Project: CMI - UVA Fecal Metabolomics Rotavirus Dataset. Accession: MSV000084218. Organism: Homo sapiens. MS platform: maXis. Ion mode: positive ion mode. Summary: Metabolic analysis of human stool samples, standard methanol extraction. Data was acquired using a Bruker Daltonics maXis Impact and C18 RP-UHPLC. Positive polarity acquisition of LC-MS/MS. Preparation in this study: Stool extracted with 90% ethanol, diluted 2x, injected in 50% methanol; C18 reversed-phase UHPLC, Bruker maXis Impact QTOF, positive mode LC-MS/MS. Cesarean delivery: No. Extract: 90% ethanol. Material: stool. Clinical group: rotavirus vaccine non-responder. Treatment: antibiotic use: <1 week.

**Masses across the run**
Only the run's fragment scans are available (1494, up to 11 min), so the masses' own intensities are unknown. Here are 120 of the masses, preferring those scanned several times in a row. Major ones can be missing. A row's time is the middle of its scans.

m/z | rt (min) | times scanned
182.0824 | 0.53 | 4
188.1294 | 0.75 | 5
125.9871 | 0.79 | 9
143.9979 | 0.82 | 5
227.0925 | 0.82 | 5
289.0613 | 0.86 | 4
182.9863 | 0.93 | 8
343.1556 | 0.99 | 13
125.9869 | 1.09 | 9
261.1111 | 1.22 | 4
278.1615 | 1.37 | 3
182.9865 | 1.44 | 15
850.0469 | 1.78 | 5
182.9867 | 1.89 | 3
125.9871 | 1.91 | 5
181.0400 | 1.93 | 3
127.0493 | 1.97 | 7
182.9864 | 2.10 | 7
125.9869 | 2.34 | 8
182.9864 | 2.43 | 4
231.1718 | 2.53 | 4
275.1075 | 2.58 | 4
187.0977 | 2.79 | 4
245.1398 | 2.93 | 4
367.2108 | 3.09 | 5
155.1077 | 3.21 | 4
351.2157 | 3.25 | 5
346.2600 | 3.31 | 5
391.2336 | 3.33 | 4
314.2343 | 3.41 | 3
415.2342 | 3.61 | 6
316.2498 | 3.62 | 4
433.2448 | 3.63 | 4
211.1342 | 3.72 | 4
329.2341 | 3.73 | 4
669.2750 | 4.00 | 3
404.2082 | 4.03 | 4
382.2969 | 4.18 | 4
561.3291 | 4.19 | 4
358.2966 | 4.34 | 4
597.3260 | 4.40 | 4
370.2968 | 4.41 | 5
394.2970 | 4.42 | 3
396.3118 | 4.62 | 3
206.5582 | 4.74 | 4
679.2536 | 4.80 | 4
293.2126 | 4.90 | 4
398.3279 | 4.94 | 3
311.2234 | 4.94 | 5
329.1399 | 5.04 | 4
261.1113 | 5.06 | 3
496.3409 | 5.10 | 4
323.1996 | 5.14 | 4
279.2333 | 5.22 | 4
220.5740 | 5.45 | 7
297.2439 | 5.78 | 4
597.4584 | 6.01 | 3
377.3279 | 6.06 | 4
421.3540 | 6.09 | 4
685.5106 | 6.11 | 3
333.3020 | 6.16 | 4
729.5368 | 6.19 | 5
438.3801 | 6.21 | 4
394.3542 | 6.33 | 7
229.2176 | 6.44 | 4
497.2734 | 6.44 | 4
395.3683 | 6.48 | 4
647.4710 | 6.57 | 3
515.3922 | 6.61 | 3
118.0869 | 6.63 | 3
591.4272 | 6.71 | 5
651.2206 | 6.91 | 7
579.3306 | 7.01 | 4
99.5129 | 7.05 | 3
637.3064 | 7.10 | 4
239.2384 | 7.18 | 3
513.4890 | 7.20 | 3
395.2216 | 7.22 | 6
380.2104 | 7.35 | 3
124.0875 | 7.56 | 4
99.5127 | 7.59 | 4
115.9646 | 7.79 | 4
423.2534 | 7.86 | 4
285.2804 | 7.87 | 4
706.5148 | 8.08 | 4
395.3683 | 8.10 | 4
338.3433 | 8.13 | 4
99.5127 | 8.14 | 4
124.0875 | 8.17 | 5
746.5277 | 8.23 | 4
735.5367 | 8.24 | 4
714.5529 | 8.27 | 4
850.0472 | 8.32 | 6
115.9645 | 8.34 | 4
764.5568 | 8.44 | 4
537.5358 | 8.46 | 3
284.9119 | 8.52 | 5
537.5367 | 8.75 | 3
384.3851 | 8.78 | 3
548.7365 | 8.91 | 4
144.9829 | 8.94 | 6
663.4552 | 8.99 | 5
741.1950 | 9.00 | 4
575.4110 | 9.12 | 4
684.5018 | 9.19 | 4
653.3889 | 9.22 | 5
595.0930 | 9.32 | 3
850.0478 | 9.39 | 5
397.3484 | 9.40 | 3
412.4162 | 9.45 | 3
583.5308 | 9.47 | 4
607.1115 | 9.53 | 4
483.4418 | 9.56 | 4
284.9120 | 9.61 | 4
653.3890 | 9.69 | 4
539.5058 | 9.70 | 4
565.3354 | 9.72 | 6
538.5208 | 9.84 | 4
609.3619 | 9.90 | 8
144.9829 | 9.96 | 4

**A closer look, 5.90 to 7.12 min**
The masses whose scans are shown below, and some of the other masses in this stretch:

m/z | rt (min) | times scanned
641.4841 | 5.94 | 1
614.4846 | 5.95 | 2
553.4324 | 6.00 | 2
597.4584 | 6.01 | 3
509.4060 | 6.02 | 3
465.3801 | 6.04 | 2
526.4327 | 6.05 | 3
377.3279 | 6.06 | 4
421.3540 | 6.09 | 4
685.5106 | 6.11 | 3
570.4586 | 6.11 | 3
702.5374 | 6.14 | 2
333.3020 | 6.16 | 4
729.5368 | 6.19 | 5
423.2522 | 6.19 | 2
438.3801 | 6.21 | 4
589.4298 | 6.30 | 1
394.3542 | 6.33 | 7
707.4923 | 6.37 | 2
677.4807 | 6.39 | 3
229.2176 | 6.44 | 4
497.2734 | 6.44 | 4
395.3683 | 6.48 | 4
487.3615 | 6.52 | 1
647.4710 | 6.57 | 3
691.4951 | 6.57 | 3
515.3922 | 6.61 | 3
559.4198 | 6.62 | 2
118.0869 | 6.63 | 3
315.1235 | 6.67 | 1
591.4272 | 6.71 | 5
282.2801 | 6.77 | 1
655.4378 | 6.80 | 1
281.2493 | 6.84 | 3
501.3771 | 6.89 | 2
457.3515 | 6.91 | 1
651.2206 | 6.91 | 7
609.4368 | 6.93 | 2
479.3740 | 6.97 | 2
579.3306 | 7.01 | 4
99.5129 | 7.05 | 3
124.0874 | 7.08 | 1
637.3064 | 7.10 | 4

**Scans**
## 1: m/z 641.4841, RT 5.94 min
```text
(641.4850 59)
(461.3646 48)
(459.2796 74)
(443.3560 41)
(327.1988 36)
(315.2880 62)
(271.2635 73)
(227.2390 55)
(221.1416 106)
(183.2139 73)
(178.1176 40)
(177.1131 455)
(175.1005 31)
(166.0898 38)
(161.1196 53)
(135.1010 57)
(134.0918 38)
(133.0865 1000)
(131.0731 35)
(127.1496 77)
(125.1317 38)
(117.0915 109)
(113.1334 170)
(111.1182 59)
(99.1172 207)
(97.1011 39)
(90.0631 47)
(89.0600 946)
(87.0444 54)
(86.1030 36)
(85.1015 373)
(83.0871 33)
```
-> [M+H]+ of C33H68O11; a weak lead is C13-Alcohol-10-ethoxylate, CCCCCCCCCCCCCOCCOCCOCCOCCOCCOCCOCCOCCOCCOCCO or something close to it. Estimated probability 0.51.
Peaks:
  m/z 641.4850 C33H69O11+ precursor
  m/z 459.2796 C20H43O11+
  m/z 271.2635 C17H35O2+
  m/z 227.2390 C15H31O+
  m/z 177.1131 C8H17O4+
  m/z 133.0865 C6H13O3+
  m/z 127.1496 C9H19+
  m/z 117.0915 C6H13O2+
  m/z 113.1334 C8H17+
  m/z 111.1182 C8H15+
  m/z 99.1172 C7H15+
  m/z 89.0600 C4H9O2+
  m/z 87.0444 C4H7O2+
  m/z 85.1015 C6H13+
Chance of each structure for C33H68O11 [M+H]+:
  C13-Alcohol-10-ethoxylate, CCCCCCCCCCCCCOCCOCCOCCOCCOCCOCCOCCOCCOCCOCCO (0.34)
  CC(C)CCCCCCCCCCOCCOCCOCCOCCOCCOCCOCCOCCOCCOCCO (0.03)
  something else (0.63)

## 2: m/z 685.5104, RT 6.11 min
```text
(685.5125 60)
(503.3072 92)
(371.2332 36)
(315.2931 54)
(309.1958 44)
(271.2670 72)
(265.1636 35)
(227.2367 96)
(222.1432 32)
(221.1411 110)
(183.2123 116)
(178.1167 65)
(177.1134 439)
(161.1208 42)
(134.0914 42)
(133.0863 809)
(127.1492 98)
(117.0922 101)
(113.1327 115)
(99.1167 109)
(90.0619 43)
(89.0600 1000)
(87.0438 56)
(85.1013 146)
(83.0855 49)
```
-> [M+H]+ of C35H72O12; a weak lead is CCCCCCCCCCCCCOCCOCCOCCOCCOCCOCCOCCOCCOCCOCCOCCO or something close to it. Estimated probability 0.51. Likely class: Organooxygen compounds.
Peaks:
  m/z 685.5125 C35H73O12+ precursor
  m/z 503.3072 C22H47O12+
  m/z 227.2367 C15H31O+
  m/z 183.2123 C13H27+
  m/z 177.1134 C8H17O4+
  m/z 133.0863 C6H13O3+
  m/z 127.1492 C9H19+
  m/z 117.0922 C6H13O2+
  m/z 113.1327 C8H17+
  m/z 99.1167 C7H15+
  m/z 89.0600 C4H9O2+
  m/z 87.0438 C4H7O2+
  m/z 85.1013 C6H13+
  m/z 83.0855 C6H11+
Chance of each structure for C35H72O12 [M+H]+:
  CCCCCCCCCCCCCOCCOCCOCCOCCOCCOCCOCCOCCOCCOCCOCCO (0.37)
  CC(C)CCCCCCCCCCOCCOCCOCCOCCOCCOCCOCCOCCOCCOCCOCCO (0.04)
  something else (0.59)

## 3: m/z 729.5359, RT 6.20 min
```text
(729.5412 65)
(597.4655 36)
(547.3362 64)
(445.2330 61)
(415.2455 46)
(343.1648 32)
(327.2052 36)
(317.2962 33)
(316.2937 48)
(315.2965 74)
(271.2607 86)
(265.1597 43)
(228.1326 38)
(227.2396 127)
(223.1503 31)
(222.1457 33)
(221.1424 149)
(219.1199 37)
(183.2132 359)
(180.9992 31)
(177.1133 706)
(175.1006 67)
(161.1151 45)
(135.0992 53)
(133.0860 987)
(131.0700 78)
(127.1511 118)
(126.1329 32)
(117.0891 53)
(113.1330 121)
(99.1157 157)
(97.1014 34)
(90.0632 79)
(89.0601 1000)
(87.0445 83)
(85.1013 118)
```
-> [M+H]+ of C37H76O13; a weak lead is CCCCCCCCCCCCCOCCOCCOCCOCCOCCOCCOCCOCCOCCOCCOCCOCCO or something close to it. Estimated probability 0.50.
Peaks:
  m/z 729.5412 C37H77O13+ precursor
  m/z 547.3362 C24H51O13+
  m/z 265.1597 C19H21O+
  m/z 177.1133 C8H17O4+
  m/z 133.0860 C6H13O3+
  m/z 131.0700 C6H11O3+
  m/z 113.1330 C8H17+
  m/z 89.0601 C4H9O2+
  m/z 87.0445 C4H7O2+
  m/z 85.1013 C6H13+
Chance of each structure for C37H76O13 [M+H]+:
  CCCCCCCCCCCCCOCCOCCOCCOCCOCCOCCOCCOCCOCCOCCOCCOCCO (0.36)
  CC(C)CCCCCCCCCCOCCOCCOCCOCCOCCOCCOCCOCCOCCOCCOCCOCCO (0.06)
  CCCCCCC(CCCCC)COCCOCCOCCOCCOCCOCCOCCOCCOCCOCCOCCOCCO (0.05)
  CCCCCCCC(CCCCC)OCCOCCOCCOCCOCCOCCOCCOCCOCCOCCOCCOCCO (0.04)
  something else (0.49)

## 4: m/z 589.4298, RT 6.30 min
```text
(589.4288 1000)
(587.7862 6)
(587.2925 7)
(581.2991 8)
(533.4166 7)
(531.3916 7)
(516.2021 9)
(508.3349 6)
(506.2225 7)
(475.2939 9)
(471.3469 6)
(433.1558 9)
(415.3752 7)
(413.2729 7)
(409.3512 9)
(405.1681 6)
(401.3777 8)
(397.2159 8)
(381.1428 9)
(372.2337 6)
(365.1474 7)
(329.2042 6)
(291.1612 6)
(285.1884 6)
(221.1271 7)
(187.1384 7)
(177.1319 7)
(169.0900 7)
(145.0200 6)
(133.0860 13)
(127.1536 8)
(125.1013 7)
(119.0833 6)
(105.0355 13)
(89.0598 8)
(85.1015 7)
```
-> Tentative composition C30H62NaO9+. This ion alone may not settle the call.

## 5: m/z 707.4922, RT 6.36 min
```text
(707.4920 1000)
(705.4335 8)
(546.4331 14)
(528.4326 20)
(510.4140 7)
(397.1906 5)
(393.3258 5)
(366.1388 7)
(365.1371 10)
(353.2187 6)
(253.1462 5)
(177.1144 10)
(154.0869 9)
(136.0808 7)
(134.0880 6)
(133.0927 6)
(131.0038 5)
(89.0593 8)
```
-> Tentative composition C35H72NaO12+. This ion alone may not settle the call.

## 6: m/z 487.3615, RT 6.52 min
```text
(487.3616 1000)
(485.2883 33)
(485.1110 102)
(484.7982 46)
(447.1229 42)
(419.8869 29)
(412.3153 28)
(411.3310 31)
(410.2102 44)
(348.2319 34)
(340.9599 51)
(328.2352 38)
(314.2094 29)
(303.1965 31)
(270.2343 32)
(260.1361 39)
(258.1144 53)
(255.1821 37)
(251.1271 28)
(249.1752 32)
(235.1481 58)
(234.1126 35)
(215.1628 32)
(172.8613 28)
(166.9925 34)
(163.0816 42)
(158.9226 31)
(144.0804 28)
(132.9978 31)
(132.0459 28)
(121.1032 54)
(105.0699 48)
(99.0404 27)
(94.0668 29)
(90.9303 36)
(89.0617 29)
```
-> Tentative composition C25H52NaO7+. This ion alone may not settle the call.

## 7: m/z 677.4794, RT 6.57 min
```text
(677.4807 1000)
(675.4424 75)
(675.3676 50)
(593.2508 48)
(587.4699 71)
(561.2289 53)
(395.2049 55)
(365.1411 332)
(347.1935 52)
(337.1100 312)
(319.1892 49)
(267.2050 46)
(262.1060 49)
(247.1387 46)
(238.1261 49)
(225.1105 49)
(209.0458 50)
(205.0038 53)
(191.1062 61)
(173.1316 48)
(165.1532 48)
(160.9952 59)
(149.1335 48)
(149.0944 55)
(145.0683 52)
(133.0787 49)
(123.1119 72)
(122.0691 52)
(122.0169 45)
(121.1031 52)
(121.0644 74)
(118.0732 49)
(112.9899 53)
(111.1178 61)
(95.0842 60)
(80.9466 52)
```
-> By mass alone: 149.1335 C11H17+, 111.1178 C8H15+.

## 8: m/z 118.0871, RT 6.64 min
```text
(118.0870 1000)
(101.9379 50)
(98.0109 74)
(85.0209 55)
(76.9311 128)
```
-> Tentative composition C5H12NO2+.

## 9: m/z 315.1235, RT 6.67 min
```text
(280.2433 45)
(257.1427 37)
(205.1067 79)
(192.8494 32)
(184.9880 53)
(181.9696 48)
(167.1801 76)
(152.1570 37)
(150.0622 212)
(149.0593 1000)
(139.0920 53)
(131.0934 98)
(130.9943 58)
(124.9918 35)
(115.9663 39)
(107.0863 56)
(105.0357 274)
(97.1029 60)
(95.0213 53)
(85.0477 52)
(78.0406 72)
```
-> The ion is C18H19O5+. A better scan would help confirm this.

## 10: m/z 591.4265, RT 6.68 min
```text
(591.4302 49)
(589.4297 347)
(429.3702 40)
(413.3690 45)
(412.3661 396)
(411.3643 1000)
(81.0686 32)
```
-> Ion C35H59O7+, likely [M+H]+ of C35H58O7; structure open. A better scan would help confirm this. Estimated probability 0.78.
Peaks:
  m/z 591.4302 C35H59O7+ precursor
  m/z 411.3643 C29H47O+
Chance of each structure for C35H58O7 [M+H]+:
  CCC(CCC(C)C1CCC2C3C(=O)C=C4CC(OC5OC(CO)C(O)C(O)C5O)CCC4(C)C3CCC12C)C(C)C (0.11)
  something else (0.89)

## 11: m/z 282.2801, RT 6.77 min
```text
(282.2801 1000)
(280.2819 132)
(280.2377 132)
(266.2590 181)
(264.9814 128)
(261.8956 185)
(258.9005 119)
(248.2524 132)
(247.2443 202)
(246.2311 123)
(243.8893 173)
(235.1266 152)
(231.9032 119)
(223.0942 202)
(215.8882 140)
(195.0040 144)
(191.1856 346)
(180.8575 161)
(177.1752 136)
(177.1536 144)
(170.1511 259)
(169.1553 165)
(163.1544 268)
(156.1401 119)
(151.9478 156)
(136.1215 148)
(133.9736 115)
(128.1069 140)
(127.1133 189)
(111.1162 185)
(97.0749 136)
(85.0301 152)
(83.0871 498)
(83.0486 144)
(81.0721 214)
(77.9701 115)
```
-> Tentative composition C18H36NO+. Some main peaks are unassigned, so the spectrum may be mixed.

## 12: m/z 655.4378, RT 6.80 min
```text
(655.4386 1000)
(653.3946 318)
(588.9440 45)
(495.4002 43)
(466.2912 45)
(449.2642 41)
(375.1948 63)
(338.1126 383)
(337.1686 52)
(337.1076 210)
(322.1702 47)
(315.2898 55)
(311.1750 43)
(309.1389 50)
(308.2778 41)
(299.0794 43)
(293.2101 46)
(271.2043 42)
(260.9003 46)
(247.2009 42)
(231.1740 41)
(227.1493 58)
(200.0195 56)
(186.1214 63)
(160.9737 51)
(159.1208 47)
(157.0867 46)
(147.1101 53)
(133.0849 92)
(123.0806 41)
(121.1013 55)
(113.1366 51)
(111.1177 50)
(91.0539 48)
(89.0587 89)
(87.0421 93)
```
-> By mass alone: 121.1013 C9H13+, 111.1177 C8H15+, 91.0539 C7H7+.

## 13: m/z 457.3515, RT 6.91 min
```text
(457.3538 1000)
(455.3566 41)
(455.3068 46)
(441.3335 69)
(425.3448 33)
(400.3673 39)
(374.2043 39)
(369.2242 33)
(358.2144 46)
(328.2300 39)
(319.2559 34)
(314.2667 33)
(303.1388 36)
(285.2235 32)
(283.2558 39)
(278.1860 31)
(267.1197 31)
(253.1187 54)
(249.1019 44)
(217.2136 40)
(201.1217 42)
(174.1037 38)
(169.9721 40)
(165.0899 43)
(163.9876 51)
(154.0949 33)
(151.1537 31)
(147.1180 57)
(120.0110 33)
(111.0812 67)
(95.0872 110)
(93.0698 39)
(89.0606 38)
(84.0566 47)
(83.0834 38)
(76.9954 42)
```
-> By mass alone: 147.1180 C11H15+, 111.0812 C7H11O+, 93.0698 C7H9+, 89.0606 C4H9O2+. Commonly read as 89.0606 (polyethylene glycol unit), though other structures fit.

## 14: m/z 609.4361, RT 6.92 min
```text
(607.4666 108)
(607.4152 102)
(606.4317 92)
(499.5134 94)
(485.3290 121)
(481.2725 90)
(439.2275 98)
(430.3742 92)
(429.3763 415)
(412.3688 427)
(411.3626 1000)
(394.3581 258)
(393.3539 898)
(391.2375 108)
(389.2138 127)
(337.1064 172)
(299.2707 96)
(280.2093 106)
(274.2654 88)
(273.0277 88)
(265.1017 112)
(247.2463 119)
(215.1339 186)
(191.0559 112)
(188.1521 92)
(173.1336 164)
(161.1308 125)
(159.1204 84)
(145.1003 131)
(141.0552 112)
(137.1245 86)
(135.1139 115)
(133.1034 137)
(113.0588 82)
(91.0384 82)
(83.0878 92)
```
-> Tentative composition C35H61O8+.

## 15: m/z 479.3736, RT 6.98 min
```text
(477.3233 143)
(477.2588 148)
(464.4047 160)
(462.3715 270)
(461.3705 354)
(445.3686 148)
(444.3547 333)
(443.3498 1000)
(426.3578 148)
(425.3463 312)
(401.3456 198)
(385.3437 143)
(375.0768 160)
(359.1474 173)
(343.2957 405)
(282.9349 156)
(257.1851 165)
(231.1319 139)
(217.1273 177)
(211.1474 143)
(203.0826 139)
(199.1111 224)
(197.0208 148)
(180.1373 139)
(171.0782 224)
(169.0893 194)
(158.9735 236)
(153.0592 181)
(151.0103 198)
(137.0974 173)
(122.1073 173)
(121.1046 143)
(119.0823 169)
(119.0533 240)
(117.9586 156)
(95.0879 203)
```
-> Tentative composition C29H51O5+. A better scan would help confirm this. Some main peaks are unassigned, so the spectrum may be mixed.

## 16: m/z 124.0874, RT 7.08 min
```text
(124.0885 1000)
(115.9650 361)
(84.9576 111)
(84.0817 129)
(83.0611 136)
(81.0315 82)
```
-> The ion is C6H10N3+.

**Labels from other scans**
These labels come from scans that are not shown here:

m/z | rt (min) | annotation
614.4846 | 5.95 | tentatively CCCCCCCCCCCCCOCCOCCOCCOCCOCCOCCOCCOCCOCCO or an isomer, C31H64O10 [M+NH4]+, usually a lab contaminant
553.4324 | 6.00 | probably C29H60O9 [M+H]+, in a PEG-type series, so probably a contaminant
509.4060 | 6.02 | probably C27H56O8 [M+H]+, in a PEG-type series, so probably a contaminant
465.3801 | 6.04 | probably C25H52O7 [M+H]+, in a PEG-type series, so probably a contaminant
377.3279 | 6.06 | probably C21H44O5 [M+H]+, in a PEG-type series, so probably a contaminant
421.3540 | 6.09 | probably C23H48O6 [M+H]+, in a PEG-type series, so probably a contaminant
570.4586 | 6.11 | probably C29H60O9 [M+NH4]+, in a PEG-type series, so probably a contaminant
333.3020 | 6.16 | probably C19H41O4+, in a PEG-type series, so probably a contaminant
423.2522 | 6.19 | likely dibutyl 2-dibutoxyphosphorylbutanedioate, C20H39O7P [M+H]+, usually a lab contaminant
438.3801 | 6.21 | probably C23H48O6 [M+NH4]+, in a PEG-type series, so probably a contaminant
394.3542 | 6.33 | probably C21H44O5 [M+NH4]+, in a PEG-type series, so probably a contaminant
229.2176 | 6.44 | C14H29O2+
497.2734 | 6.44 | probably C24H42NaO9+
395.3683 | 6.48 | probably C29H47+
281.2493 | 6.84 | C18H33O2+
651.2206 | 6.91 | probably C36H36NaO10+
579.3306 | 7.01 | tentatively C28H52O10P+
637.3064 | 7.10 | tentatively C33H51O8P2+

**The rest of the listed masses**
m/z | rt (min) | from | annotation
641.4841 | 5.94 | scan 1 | tentatively C13-Alcohol-10-ethoxylate or an isomer, C33H68O11 [M+H]+, usually a lab contaminant
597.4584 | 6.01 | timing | probably [M+H]+ of the molecule that gives 614.4846 (tentatively CCCCCCCCCCCCCOCCOCCOCCOCCOCCOCCOCCOCCOCCO or an isomer), usually a lab contaminant
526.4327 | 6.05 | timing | probably [M+NH4]+ of the molecule that gives 509.4060 (C27H56O8), in a PEG-type series, so probably a contaminant
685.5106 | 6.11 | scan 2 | tentatively CCCCCCCCCCCCCOCCOCCOCCOCCOCCOCCOCCOCCOCCOCCOCCO or an isomer, C35H72O12 [M+H]+, usually a lab contaminant
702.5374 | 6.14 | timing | probably [M+NH4]+ of the molecule that gives 685.5106 (C35H72O12), usually a lab contaminant
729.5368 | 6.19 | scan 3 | tentatively CCCCCCCCCCCCCOCCOCCOCCOCCOCCOCCOCCOCCOCCOCCOCCOCCO or an isomer, C37H76O13 [M+H]+, usually a lab contaminant
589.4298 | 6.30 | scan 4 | tentatively C30H62NaO9+
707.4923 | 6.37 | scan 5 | tentatively C35H72NaO12+
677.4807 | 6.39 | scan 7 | unlabelled
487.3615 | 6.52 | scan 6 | tentatively C25H52NaO7+
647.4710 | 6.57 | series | likely a PEG-type polymer or detergent, in a series with steps of C2H4O
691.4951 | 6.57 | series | likely a PEG-type polymer or detergent, in a series with steps of C2H4O
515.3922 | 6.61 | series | likely a PEG-type polymer or detergent, in a series with steps of C2H4O
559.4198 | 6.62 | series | likely a PEG-type polymer or detergent, in a series with steps of C2H4O
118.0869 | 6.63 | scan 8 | tentatively C5H12NO2+
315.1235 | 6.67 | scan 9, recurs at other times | probably C18H19O5+ (perhaps background, or a peak's tail)
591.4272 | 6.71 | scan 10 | probably C35H58O7 [M+H]+
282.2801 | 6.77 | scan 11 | tentatively C18H36NO+ (the spectrum may be mixed)
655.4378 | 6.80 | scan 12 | unlabelled
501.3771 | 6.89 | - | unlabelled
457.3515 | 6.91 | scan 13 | unlabelled
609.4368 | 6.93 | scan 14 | tentatively C35H61O8+
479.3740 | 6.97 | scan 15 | tentatively C29H51O5+ (the spectrum may be mixed)
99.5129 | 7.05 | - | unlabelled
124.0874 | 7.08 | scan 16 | probably C6H10N3+

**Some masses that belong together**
- At 5.95 min, 2 masses probably come from one molecule, tentatively CCCCCCCCCCCCCOCCOCCOCCOCCOCCOCCOCCOCCOCCO or an isomer (C31H64O10), usually a lab contaminant: 614.4846 [M+NH4]+ and 597.4584 [M+H]+.
- At 6.02 min, 2 masses probably come from one molecule, C27H56O8, in a PEG-type series, so probably a contaminant: 509.4060 [M+H]+ and 526.4327 [M+NH4]+.
- At 6.11 min, 2 masses probably come from one molecule, tentatively CCCCCCCCCCCCCOCCOCCOCCOCCOCCOCCOCCOCCOCCOCCOCCO or an isomer (C35H72O12), usually a lab contaminant: 685.5106 [M+H]+ and 702.5374 [M+NH4]+.